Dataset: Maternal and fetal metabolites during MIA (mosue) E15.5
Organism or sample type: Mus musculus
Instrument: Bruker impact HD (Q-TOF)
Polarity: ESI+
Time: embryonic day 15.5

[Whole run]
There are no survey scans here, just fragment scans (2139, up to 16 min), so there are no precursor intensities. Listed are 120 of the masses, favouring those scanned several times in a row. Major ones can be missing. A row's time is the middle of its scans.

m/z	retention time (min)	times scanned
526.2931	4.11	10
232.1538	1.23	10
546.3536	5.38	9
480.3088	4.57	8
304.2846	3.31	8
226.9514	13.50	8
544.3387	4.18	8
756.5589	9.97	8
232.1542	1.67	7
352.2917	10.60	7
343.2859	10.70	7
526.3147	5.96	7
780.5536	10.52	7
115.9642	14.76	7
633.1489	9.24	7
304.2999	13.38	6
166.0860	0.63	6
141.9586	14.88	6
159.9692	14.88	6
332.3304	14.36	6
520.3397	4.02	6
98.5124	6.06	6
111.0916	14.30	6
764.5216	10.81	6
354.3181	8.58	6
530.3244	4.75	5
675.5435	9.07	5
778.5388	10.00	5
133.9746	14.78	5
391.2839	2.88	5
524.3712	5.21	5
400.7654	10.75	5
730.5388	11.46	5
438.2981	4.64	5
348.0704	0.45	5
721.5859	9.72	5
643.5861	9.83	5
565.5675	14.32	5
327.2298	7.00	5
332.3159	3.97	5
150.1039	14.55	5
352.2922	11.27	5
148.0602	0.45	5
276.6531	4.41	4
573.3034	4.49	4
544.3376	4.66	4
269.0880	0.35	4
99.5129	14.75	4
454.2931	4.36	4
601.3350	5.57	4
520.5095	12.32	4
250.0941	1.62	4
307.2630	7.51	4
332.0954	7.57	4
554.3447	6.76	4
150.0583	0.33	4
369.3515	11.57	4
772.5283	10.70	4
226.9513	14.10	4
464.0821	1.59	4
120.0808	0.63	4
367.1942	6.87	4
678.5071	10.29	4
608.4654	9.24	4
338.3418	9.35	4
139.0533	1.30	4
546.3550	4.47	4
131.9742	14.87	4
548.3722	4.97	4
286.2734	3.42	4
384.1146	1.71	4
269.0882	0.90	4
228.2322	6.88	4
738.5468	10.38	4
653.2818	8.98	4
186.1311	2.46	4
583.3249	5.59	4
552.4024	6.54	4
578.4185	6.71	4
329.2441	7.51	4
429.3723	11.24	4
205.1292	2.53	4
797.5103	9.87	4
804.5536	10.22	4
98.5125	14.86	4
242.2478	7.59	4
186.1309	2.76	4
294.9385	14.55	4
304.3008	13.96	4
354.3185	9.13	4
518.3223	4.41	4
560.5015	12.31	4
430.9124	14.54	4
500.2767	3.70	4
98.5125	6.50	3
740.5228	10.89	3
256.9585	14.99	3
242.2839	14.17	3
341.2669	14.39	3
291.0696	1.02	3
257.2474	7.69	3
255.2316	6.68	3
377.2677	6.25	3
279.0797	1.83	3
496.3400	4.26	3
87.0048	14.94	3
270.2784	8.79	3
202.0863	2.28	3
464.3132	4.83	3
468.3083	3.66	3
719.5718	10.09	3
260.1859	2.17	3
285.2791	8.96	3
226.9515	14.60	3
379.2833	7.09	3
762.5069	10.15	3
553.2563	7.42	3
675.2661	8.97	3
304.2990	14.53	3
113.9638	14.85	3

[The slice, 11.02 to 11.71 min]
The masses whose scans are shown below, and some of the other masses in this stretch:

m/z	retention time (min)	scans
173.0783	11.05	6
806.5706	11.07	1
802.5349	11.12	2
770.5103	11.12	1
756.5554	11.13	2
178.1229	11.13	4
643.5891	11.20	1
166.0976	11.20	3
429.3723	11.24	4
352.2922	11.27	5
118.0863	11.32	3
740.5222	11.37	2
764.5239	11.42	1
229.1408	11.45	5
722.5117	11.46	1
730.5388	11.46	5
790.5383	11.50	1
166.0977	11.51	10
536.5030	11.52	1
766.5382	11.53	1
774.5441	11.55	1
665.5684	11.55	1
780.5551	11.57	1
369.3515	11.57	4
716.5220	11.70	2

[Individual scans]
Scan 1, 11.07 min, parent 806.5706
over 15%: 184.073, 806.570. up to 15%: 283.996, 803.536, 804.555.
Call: Lipid: PC 38:6 (C46H80NO8P, [M+H]+).
Annotated peaks:
806.570: C46H81NO8P+ precursor
184.073: C5H15NO4P+

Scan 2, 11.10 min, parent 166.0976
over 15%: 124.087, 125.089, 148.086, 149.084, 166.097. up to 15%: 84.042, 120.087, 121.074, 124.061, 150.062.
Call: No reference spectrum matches. No formula scored well. Mass differences fit H2O to 148.086, C2H2O to 124.087. By mass alone: 148.086 C8H10N3+.

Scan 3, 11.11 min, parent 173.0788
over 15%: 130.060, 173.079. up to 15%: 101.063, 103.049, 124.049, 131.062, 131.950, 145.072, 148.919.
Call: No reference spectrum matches. No formula scored well. By mass alone: 103.049 C3H7N2O2+.

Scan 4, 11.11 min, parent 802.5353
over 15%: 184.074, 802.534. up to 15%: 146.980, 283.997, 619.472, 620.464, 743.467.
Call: Tentative composition C44H78NNaO8P+.
Annotated peaks:
802.534: C44H78NNaO8P+ precursor
619.472: C41H63O4+
146.980: C2H5NaO4P+

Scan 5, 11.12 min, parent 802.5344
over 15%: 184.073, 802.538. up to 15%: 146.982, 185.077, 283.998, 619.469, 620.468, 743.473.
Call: Tentative composition C44H78NNaO8P+.
Annotated peaks:
802.538: C44H78NNaO8P+ precursor
146.982: C2H5NaO4P+

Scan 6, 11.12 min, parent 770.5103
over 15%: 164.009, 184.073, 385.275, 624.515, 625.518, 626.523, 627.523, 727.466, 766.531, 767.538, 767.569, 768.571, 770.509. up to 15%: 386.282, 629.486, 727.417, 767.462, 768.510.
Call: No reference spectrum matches. No formula scored well.

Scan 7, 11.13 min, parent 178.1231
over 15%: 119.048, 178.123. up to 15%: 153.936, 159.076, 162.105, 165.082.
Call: Tentative composition C11H16NO+.
Annotated peaks:
178.123: C11H16NO+ precursor
119.048: C8H7O+ (C3H9N lost)

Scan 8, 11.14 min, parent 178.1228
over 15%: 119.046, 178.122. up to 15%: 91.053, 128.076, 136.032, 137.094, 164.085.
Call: Tentative composition C11H16NO+.

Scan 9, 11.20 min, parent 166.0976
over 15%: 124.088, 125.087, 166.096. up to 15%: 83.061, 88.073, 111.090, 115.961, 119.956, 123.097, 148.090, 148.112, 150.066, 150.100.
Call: Tentative composition C8H12N3O+. This spectrum alone may not be enough to confirm it.

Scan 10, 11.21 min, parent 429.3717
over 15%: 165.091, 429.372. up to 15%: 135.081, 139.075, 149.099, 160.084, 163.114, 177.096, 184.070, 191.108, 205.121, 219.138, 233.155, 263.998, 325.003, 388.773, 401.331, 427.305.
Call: Composition C29H49O2+; not identified further.

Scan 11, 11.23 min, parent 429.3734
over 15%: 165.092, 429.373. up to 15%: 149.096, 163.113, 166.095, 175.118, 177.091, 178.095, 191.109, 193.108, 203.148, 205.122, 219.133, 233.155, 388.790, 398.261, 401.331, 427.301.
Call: Composition C29H49O2+; not identified further.

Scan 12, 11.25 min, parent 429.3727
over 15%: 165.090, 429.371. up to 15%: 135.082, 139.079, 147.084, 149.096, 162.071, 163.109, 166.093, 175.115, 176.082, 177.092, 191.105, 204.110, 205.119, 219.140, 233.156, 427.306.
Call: Composition C29H49O2+; not identified further. A better scan would help confirm this.
Annotated peaks:
429.371: C29H49O2+ precursor
191.105: C12H15O2+
165.090: C10H13O2+
149.096: C10H13O+

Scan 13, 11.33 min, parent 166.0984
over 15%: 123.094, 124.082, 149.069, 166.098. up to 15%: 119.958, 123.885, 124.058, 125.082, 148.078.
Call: Composition C8H12N3O+; not identified further. A better scan would help confirm this.

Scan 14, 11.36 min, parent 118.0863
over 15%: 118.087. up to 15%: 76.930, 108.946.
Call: Tentative composition C5H12NO2+. A better scan would help confirm this.

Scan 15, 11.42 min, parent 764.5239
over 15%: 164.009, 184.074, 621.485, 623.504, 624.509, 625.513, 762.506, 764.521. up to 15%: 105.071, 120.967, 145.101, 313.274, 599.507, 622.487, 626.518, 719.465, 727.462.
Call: Tentative composition C43H75NO8P+.
Annotated peaks:
764.521: C43H75NO8P+ precursor
719.465: C41H68O8P+ (C2H7N lost)
625.513: C41H69O4+ (C2H6NO4P lost)
623.504: C41H67O4+ (C2H8NO4P lost)
313.274: C19H37O3+
145.101: C11H13+

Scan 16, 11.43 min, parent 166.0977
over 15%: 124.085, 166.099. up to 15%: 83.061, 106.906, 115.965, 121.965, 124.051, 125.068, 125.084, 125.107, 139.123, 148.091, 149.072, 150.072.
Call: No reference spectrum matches. No formula scored well. Mass differences fit C3H6 to 124.051. By mass alone: 83.061 C4H7N2+.

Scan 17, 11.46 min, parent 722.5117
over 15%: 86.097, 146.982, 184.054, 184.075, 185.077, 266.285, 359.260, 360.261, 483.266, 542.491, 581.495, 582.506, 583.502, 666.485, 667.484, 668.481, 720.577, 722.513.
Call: Tentative composition C41H73NO7P+.

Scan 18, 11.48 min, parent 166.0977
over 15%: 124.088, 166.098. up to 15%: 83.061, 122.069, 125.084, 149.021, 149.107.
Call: C8H12N3O+; most likely C8H11N3O as [M+H]+. No structure assigned.

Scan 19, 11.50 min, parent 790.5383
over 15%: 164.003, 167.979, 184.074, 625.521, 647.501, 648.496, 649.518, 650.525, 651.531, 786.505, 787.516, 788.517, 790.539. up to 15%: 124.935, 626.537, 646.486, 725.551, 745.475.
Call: Tentative composition C45H77NO8P+. Likely class: Glycerophospholipids.
Annotated peaks:
790.539: C45H77NO8P+ precursor
745.475: C43H70O8P+ (C2H7N lost)
651.531: C43H71O4+ (C2H6NO4P lost)
650.525: C39H73NO4P+ (C6H4O4 lost)
649.518: C43H69O4+ (C2H8NO4P lost)

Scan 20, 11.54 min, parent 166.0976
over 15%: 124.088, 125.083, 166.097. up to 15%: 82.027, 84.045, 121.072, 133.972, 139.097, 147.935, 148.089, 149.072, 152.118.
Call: Tentative composition C8H12N3O+.

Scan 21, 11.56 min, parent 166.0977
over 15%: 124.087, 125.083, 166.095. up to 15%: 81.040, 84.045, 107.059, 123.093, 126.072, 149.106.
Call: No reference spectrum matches. Candidate ion formulas, none certain: C8H12N3O+ 0.35. Mass differences fit C2H2O to 124.087, HNCO to 123.093. By mass alone: 84.045 C4H6NO+.

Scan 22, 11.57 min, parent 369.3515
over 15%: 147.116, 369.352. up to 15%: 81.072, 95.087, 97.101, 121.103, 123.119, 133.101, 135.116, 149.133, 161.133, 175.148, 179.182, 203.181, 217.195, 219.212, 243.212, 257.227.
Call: Composition C27H45+; not identified further. A better scan would help confirm this.

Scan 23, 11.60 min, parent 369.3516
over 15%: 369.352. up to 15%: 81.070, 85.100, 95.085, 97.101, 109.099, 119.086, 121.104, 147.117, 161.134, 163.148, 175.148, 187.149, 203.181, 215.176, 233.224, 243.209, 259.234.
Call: Composition C27H45+; not identified further.

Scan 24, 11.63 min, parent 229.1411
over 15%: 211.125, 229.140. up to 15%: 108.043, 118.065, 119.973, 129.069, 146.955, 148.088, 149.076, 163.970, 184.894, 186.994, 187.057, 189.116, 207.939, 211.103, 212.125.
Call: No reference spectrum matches. No formula scored well. By mass alone: 118.065 C8H8N+.

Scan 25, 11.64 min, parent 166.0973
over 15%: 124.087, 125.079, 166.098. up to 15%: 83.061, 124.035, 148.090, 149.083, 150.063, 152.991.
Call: C8H12N3O+; most likely C8H11N3O as [M+H]+. No structure assigned. A better scan would help confirm this.
Annotated peaks:
166.098: C8H12N3O+ precursor
124.087: C6H10N3+ (C2H2O lost)
83.061: C4H7N2+ (C4H5NO lost)

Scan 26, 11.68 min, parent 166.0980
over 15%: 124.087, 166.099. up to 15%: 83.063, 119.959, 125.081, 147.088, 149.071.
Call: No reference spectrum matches. Candidate ion formulas, none certain: C8H12N3O+ 0.71. If right, neutral C8H11N3O, [M+H]+. Assuming C8H12N3O+: peaks explained: 149.071 C8H9N2O+, 124.087 C6H10N3+. Mass differences fit C2H2O to 124.087.

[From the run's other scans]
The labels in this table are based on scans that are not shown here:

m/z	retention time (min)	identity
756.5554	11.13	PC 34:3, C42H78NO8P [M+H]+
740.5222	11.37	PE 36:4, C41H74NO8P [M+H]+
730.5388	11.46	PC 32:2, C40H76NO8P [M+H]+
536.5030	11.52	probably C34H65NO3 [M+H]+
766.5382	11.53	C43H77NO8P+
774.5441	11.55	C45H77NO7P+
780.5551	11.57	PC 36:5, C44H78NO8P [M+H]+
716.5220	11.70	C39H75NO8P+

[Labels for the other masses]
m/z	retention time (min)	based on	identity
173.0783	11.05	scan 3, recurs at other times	no label (perhaps background, or a peak's tail)
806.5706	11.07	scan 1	PC 38:6, C46H80NO8P [M+H]+
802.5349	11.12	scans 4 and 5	tentatively C44H78NNaO8P+
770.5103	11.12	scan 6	no label
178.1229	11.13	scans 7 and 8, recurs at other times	tentatively C11H16NO+ (perhaps background, or a peak's tail)
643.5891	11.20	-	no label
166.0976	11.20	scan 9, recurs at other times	tentatively C8H12N3O+ (perhaps background, or a peak's tail)
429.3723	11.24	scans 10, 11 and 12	probably C29H49O2+
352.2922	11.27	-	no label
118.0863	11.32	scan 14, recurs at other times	tentatively C5H12NO2+ (perhaps background, or a peak's tail)
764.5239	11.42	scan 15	tentatively C43H75NO8P+
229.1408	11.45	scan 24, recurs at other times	no label (perhaps background, or a peak's tail)
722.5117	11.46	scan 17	tentatively C41H73NO7P+
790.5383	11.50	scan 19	tentatively C45H77NO8P+
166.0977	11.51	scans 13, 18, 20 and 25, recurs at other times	probably C8H11N3O [M+H]+ (perhaps background, or a peak's tail)
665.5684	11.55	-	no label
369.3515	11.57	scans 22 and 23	probably C27H45+